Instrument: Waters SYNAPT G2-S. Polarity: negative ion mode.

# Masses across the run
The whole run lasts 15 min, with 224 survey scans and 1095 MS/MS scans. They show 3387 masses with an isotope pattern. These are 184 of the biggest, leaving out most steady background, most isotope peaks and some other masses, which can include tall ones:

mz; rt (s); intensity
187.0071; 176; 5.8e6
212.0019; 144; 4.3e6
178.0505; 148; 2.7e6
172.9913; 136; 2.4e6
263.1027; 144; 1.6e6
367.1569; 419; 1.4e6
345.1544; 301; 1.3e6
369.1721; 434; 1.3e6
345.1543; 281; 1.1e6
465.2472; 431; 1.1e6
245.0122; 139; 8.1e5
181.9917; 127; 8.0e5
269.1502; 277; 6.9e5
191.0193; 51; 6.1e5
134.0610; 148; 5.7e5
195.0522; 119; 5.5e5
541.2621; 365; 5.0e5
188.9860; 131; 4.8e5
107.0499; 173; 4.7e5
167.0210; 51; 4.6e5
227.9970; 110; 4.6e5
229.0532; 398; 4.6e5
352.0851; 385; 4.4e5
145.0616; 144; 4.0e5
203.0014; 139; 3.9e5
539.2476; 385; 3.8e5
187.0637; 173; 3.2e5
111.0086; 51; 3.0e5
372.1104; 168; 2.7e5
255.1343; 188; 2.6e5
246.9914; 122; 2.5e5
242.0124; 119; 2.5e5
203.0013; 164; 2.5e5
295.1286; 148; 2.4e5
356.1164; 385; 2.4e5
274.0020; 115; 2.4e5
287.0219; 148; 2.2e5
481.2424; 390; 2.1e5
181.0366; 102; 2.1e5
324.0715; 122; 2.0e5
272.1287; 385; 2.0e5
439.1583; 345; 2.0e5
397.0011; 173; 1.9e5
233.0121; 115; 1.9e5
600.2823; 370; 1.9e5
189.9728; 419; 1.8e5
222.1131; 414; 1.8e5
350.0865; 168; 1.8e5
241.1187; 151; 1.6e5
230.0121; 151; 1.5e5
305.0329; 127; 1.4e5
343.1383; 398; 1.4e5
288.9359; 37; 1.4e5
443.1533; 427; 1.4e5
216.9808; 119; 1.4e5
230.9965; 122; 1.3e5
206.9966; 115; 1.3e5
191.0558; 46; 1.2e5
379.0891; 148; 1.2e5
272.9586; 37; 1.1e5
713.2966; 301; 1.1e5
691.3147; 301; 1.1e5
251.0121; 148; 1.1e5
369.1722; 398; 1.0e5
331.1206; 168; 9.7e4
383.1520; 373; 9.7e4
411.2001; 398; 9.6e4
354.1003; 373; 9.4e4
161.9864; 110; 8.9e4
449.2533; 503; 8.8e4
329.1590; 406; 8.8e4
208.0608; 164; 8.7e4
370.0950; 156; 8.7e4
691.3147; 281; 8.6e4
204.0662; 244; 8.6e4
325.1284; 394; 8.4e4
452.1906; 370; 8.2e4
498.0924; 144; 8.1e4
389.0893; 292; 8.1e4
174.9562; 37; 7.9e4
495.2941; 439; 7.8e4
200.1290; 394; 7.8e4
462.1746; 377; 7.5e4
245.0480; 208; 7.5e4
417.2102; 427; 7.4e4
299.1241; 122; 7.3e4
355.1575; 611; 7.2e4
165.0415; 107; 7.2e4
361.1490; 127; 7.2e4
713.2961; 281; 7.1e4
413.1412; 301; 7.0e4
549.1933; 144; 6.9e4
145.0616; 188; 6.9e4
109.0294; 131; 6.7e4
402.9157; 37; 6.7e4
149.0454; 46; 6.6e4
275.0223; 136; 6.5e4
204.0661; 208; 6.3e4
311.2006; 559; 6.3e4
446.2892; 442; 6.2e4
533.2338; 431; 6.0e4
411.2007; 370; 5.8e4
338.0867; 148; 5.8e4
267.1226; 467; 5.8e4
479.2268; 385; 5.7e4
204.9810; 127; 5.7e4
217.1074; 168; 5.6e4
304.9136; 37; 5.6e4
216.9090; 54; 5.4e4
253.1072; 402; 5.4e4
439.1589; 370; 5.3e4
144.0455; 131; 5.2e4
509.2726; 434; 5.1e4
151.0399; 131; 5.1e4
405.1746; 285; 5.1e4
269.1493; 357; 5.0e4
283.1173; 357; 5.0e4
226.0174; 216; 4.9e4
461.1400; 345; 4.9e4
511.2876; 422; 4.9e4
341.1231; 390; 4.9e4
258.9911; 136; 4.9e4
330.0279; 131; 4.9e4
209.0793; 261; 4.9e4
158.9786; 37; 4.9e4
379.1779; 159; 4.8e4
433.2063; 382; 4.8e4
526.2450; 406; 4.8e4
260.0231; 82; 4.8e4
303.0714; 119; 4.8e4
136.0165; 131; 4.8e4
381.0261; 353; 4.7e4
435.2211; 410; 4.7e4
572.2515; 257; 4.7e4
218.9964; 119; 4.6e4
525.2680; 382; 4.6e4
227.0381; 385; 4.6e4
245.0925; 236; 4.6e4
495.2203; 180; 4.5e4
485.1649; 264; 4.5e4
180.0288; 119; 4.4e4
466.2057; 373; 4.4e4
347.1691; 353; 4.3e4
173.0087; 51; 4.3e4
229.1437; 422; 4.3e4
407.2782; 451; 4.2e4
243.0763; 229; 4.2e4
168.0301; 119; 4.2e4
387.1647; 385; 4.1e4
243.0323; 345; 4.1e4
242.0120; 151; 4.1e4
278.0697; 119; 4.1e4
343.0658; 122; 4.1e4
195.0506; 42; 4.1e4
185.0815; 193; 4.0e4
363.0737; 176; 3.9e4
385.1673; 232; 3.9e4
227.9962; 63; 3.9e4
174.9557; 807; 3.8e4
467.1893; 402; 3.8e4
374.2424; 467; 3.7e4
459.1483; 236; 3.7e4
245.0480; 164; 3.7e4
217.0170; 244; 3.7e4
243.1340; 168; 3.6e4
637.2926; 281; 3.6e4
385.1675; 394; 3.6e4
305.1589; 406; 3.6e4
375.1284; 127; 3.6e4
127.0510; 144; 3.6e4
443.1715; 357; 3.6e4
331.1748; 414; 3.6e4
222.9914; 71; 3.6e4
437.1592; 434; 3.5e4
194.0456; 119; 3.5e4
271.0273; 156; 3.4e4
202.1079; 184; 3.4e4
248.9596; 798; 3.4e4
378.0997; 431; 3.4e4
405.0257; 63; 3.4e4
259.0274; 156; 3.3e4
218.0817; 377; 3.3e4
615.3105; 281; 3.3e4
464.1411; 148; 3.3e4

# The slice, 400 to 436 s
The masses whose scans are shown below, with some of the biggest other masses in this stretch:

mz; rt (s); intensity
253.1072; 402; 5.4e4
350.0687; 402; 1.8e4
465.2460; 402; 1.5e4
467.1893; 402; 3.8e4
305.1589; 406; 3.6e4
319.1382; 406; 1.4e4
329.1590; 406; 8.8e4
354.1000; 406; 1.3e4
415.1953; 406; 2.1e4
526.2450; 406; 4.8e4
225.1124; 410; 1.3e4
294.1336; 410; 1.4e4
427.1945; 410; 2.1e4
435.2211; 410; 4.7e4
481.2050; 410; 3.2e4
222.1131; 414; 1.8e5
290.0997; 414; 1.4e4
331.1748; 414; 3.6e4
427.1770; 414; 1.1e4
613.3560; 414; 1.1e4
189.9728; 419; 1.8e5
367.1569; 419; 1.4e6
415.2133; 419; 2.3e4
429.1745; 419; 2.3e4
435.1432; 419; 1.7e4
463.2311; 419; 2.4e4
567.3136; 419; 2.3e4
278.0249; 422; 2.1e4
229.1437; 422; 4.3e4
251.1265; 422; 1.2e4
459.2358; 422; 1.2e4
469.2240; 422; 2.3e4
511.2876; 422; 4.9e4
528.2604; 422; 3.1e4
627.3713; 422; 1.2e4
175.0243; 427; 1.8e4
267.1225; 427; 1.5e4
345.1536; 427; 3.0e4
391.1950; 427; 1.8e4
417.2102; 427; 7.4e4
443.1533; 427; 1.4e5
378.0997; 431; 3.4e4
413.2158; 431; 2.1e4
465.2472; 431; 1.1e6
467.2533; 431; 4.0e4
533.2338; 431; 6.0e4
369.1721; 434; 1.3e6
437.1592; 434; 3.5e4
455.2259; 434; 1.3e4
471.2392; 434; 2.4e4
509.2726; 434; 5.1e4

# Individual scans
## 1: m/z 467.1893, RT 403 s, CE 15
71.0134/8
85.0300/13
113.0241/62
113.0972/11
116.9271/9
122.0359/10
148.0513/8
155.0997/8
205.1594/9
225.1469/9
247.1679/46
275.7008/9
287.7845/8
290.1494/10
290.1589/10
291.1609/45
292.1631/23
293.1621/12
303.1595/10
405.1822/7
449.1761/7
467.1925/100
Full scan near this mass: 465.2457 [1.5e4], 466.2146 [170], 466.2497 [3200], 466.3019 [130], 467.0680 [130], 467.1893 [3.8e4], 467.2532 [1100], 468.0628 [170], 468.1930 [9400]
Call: Best ion formula, uncertain: C23H31O10-. This scan alone may not settle the call.
Peak formulas, by exact mass:
  71.0134 C3H3O2-
  85.0300 C4H5O2-
  113.0241 C5H5O3-
  113.0972 C7H13O-
  205.1594 C14H21O-
  291.1609 C17H23O4-
  293.1621 C13H25O7-
  303.1595 C18H23O4-
  467.1925 precursor

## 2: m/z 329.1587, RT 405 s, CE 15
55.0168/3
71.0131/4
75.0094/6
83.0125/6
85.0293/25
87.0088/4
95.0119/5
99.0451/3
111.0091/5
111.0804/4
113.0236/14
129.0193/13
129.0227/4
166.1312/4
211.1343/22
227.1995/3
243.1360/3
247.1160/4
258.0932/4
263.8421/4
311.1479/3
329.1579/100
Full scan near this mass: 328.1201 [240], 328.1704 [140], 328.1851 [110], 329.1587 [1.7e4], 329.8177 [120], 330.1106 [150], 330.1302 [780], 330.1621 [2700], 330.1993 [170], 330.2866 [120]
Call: Best ion formula, uncertain: C16H25O7-.
Candidates for C16H26O7 [M-H]-, with the chance of each:
  CC1(C)C2CCC1(C)C(OC1OC(C(=O)O)C(O)C(O)C1O)C2: 0.09
  CC(C)=CCCC(C)C=COC1OC(C(=O)O)C(O)C(O)C1O: 0.03
  CC1=CCC(C(C)(C)OC2OC(C(=O)O)C(O)C(O)C2O)CC1 (in silico): 0.03
  none of these: 0.85
Peak formulas, by exact mass:
  71.0131 C3H3O2-
  75.0094 C2H3O3-
  85.0293 C4H5O2-
  87.0088 C3H3O3-
  99.0451 C5H7O2-
  111.0091 C5H3O3-
  111.0804 C7H11O-
  113.0236 C5H5O3-
  129.0193 C5H5O4-
  211.1343 C12H19O3-
  311.1479 C16H23O6-
  329.1579 precursor

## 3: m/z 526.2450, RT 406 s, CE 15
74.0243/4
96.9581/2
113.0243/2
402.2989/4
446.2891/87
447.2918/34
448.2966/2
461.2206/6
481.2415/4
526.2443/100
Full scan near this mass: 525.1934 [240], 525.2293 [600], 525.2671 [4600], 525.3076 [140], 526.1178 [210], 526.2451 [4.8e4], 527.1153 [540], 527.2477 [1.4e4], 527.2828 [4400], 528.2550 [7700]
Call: Best ion formula, uncertain: C26H40NO8S-.
Peak formulas, by exact mass:
  74.0243 C2H4NO2-
  402.2989 C25H40NO3-
  446.2891 C26H40NO5-
  526.2443 precursor

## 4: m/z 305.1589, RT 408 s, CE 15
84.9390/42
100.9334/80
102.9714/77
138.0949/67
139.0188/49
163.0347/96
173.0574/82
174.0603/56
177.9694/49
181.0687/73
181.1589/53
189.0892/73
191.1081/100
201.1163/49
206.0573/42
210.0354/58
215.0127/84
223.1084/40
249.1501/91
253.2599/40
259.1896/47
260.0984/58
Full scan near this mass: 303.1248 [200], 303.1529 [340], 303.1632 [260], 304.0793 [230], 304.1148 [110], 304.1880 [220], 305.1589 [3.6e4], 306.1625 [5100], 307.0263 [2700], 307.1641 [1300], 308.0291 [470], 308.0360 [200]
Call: Best ion formula, uncertain: C14H25O7-. This scan alone may not settle the call. Some main peaks are unassigned, so the spectrum may be mixed.

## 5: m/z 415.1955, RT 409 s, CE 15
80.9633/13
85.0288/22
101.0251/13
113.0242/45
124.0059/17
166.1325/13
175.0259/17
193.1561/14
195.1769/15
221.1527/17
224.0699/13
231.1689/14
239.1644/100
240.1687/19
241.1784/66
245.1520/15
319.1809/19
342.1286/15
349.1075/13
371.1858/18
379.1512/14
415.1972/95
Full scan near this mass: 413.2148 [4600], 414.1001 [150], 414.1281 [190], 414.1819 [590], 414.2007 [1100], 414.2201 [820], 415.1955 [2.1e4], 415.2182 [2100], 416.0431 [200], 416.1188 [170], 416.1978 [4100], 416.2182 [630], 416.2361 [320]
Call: Best ion formula, uncertain: C20H31O9-. This scan alone may not settle the call.

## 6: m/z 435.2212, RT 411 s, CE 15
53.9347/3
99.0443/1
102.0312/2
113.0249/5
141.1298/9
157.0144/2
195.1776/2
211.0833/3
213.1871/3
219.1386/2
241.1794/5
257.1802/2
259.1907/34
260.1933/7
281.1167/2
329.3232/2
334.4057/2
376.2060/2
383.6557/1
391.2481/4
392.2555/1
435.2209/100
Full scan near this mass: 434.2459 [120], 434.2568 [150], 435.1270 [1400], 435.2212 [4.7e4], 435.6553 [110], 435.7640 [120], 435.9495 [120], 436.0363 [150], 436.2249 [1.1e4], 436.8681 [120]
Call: Mass differences fit C6H8O6 to 259.1907.

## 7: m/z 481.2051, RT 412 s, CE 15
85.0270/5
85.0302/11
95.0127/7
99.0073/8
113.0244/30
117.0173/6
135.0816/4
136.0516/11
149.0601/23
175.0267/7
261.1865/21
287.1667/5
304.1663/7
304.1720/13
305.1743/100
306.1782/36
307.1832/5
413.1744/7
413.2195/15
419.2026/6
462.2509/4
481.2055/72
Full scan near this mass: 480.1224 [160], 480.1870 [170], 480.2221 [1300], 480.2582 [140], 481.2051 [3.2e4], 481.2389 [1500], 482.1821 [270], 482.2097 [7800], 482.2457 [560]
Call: Best ion formula, uncertain: C24H33O10-. This scan alone may not settle the call.
Peak formulas, by exact mass:
  85.0302 C4H5O2-
  95.0127 C5H3O2-
  113.0244 C5H5O3-
  135.0816 C9H11O-
  149.0601 C9H9O2-
  261.1865 C17H25O2-
  287.1667 C18H23O3-
  305.1743 C18H25O4-
  481.2055 precursor

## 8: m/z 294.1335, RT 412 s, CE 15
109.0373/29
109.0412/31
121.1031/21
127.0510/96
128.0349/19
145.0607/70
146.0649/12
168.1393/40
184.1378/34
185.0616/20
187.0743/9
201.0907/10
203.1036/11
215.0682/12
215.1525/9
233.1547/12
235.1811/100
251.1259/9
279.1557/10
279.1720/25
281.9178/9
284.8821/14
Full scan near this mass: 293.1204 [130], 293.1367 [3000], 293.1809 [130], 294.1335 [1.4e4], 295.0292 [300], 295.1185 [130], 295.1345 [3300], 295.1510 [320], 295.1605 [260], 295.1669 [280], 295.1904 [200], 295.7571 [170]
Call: No annotation.

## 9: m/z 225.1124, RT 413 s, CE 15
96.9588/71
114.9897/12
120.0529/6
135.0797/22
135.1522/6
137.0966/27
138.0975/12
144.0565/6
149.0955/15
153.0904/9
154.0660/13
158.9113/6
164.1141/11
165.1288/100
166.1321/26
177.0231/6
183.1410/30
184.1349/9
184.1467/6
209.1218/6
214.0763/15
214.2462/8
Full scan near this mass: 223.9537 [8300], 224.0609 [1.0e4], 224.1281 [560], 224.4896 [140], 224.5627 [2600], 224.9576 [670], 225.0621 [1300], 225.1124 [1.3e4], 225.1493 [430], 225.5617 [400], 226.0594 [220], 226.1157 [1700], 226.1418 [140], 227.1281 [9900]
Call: Composition C12H17O4-; not identified further. This scan alone may not settle the call. Some main peaks are unassigned, so the spectrum may be mixed.

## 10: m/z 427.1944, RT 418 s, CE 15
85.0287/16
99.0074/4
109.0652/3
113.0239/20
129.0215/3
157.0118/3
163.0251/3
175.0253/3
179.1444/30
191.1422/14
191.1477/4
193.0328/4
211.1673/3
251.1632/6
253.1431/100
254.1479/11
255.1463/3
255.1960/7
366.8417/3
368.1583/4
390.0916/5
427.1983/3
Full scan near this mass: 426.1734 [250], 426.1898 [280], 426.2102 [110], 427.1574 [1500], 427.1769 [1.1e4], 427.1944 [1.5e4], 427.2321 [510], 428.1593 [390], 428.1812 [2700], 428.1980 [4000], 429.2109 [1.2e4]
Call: Best ion formula, uncertain: C21H31O9-. This scan alone may not settle the call. The spectrum may be mixed.
Peak formulas, by exact mass:
  85.0287 C4H5O2-
  113.0239 C5H5O3-
  179.1444 C12H19O-
  253.1431 C14H21O4-
  255.1960 C15H27O3-
  427.1983 precursor

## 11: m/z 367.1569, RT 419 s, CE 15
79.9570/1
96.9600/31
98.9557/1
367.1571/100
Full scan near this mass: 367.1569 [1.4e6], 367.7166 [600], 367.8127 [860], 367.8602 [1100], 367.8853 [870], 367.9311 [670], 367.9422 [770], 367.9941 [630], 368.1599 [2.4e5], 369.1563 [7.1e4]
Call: Tentatively dehydroepiandrosterone sulfate, CC12CCC3C(CC=C4CC(OS(=O)(=O)O)CCC43C)C1CCC2=O (C19H28O5S, [M-H]-). Likely class: Steroids and steroid derivatives.
Candidates for C19H28O5S [M-H]-, with the chance of each:
  dehydroepiandrosterone sulfate, CC12CCC3C(CC=C4CC(OS(=O)(=O)O)CCC43C)C1CCC2=O: 0.66
  CC1CC2C(CC=C3CC(OS(=O)(=O)O)CCC32C)C2CCC(=O)C12: 0.06
  none of these: 0.28
Peak formulas, by exact mass:
  96.9600 HO4S-
  367.1571 precursor

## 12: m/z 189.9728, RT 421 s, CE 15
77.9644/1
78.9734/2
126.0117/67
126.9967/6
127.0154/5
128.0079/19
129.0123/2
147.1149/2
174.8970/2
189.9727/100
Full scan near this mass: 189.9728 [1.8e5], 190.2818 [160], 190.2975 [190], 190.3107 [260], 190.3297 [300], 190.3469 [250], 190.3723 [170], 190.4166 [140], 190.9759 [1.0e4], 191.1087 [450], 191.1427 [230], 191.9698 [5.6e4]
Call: Ion C6H5ClNO2S-, likely [M-H]- of C6H6ClNO2S; structure open. Likely class: Benzene and substituted derivatives.
Candidates for C6H6ClNO2S [M-H]-, with the chance of each:
  4-Chlorobenzenesulfonamide, NS(=O)(=O)c1ccc(Cl)cc1: 0.17
  none of these: 0.83
Peak formulas, by exact mass:
  126.0117 C6H5ClN-
  126.9967 C6H4ClO-
  189.9727 precursor

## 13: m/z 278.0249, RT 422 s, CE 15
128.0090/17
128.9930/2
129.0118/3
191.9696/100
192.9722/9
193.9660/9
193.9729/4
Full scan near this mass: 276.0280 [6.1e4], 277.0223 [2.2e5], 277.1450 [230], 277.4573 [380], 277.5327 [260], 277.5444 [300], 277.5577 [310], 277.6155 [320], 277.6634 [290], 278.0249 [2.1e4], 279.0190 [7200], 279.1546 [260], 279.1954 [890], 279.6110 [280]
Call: Likely inorganic or metal-containing ion.

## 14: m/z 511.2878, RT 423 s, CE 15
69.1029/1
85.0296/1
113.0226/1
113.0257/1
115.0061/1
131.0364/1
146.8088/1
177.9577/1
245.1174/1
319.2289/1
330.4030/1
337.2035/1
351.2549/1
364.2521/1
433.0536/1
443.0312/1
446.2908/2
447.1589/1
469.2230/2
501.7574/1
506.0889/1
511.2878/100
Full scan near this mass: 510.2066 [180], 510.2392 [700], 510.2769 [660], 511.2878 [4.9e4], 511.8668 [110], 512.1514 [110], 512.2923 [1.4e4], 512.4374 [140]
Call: Not annotated.

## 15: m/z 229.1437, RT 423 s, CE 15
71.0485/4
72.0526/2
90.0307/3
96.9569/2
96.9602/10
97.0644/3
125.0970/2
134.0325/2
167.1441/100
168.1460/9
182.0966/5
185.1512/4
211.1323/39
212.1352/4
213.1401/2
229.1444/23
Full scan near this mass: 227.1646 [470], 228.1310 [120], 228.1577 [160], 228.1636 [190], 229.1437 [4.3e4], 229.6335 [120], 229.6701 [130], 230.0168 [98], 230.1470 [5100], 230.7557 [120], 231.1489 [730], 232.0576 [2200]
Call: Ion C12H21O4-, likely [M-H]- of C12H22O4; structure open. This scan alone may not settle the call.
Candidates for C12H22O4 [M-H]-, with the chance of each:
  Dodecanedioic acid, O=C(O)CCCCCCCCCCC(=O)O: 0.39
  none of these: 0.61
Peak formulas, by exact mass:
  167.1441 C11H19O-
  229.1444 precursor

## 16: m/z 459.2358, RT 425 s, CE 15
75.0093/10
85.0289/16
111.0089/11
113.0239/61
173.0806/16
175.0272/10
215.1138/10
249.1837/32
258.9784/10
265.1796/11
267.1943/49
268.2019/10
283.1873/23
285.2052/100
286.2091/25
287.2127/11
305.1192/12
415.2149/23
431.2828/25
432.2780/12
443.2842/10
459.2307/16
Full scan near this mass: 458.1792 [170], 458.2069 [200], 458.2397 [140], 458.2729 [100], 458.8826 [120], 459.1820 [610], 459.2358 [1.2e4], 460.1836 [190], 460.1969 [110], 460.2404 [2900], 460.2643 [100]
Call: No confident match or formula.

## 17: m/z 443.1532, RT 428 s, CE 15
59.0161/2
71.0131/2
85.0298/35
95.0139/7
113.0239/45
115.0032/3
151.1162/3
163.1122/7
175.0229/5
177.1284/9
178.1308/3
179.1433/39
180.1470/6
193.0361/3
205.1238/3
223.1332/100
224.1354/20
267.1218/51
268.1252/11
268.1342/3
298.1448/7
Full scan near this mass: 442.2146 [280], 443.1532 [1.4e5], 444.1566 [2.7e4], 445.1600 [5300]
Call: Best ion formula, uncertain: C20H27O11-. This scan alone may not settle the call.
Peak formulas, by exact mass:
  85.0298 C4H5O2-
  95.0139 C5H3O2-
  113.0239 C5H5O3-
  163.1122 C11H15O-
  177.1284 C12H17O-
  179.1433 C12H19O-
  223.1332 C13H19O3-
  267.1218 C14H19O5-

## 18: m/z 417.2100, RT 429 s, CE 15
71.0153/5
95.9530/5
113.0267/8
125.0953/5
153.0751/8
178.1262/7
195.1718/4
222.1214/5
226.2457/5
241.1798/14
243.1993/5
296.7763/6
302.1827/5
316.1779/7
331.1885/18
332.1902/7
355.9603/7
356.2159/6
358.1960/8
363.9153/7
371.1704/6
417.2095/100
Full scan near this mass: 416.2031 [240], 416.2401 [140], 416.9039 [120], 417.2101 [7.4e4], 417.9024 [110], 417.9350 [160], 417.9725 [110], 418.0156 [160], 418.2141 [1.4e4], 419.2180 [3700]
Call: Composition C20H33O9-; not identified further. This scan alone may not settle the call.

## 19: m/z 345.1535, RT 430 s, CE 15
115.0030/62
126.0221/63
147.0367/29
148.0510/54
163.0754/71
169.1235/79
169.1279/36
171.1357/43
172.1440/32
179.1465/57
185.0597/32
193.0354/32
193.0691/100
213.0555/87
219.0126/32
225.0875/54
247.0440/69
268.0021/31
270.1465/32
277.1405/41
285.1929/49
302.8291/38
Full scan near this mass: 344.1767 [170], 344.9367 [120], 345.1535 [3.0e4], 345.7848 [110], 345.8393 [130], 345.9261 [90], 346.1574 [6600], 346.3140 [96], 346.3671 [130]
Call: Best ion formula, uncertain: C16H25O8-. This scan alone may not settle the call. Some main peaks are unassigned, so the spectrum may be mixed.

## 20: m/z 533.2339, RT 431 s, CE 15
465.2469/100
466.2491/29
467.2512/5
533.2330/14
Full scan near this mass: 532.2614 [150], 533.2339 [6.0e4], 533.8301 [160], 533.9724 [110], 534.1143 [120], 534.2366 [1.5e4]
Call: [M-H+HCOONa]- of C25H38O8; a weak lead is Androsterone glucuronide, CC12CCC3C(CCC4CC(OC5OC(C(=O)O)C(O)C(O)C5O)CCC43C)C1CCC2=O or something close to it. Likely class: Steroids and steroid derivatives. This ion alone may not settle the call.

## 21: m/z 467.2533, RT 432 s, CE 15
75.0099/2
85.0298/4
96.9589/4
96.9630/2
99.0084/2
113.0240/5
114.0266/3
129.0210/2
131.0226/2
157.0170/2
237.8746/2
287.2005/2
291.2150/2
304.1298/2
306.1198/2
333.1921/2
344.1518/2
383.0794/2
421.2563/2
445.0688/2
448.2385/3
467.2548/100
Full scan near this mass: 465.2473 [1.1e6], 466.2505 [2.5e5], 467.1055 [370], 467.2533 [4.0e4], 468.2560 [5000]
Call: Not annotated.

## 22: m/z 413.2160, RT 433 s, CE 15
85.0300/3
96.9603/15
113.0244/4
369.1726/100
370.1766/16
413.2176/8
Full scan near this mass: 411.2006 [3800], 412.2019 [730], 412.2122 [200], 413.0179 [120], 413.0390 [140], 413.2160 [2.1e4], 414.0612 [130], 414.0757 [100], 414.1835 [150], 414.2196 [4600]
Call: Best ion formula, uncertain: C21H33O8-. This scan alone may not settle the call. Some main peaks are unassigned, so the spectrum may be mixed.

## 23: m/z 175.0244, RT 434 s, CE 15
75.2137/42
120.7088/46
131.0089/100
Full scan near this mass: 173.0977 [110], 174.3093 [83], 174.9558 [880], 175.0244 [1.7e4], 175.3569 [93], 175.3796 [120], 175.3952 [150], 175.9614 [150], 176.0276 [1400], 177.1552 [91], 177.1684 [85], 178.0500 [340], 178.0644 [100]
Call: Best ion formula, uncertain: C6H7O6-. Possibly formed in the source. Some main peaks are unassigned, so the spectrum may be mixed.

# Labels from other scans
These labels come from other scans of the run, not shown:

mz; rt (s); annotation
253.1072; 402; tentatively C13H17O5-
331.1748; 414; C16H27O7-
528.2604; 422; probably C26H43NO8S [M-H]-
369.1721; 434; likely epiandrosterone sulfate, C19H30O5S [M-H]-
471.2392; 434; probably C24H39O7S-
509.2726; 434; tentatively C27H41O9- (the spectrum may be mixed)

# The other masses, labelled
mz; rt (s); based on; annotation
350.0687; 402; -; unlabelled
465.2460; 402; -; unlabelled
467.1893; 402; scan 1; tentatively C23H31O10-
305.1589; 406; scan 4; tentatively C14H25O7- (the spectrum may be mixed)
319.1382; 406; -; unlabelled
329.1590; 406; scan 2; tentatively C16H25O7-
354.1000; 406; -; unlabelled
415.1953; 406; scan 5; tentatively C20H31O9-
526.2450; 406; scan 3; tentatively C26H40NO8S-
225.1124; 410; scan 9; probably C12H17O4- (the spectrum may be mixed)
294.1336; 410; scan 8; unlabelled
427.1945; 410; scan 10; tentatively C21H31O9- (the spectrum may be mixed)
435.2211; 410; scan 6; unlabelled
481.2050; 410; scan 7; tentatively C24H33O10-
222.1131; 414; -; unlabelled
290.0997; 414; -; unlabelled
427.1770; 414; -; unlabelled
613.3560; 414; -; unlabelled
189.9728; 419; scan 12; probably C6H6ClNO2S [M-H]-
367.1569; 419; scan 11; tentatively dehydroepiandrosterone sulfate, C19H28O5S [M-H]-
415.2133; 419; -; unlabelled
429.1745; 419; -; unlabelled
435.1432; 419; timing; probably [M-H+HCOONa]- of the molecule that gives 367.1569 (tentatively dehydroepiandrosterone sulfate)
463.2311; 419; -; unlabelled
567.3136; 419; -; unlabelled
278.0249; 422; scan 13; probably an inorganic or metal-containing ion
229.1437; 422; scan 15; probably C12H22O4 [M-H]-
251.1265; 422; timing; probably [M+Na-2H]- of the molecule that gives 229.1437 (C12H22O4)
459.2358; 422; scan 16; unlabelled
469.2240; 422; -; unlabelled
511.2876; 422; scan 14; unlabelled
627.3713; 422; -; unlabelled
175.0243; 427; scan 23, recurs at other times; tentatively C6H7O6- (the spectrum may be mixed) (perhaps background, or a peak's tail)
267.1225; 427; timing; probably an in-source fragment of the molecule that gives 443.1533 (tentatively C20H27O11-)
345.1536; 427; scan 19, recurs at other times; tentatively C16H25O8- (the spectrum may be mixed) (perhaps background, or a peak's tail)
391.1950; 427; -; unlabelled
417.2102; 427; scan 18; probably C20H33O9-
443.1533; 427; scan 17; tentatively C20H27O11-
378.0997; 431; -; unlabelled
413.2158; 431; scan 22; tentatively C21H33O8- (the spectrum may be mixed)
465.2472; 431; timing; probably [M-H]- of the molecule that gives 533.2338 (tentatively Androsterone glucuronide or an isomer)
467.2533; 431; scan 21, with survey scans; probably an isotope peak of 465.2472
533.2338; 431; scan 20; tentatively Androsterone glucuronide or an isomer, C25H38O8 [M-H+HCOONa]-
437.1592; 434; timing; probably [M-H+HCOONa]- of the molecule that gives 369.1721 (likely epiandrosterone sulfate)
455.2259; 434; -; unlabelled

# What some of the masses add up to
- At 419 s, 2 masses probably come from one molecule, tentatively dehydroepiandrosterone sulfate (C19H28O5S): 367.1569 [M-H]- and 435.1432 [M-H+HCOONa]-.
- At 422 s, 2 masses probably come from one molecule, C12H22O4: 229.1437 [M-H]- and 251.1265 [M+Na-2H]-.
- At 431 s, 2 masses probably come from one molecule, tentatively Androsterone glucuronide or an isomer (C25H38O8): 533.2338 [M-H+HCOONa]- and 465.2472 [M-H]-.
- At 434 s, 2 masses probably come from one molecule, likely epiandrosterone sulfate (C19H30O5S): 369.1721 [M-H]- and 437.1592 [M-H+HCOONa]-.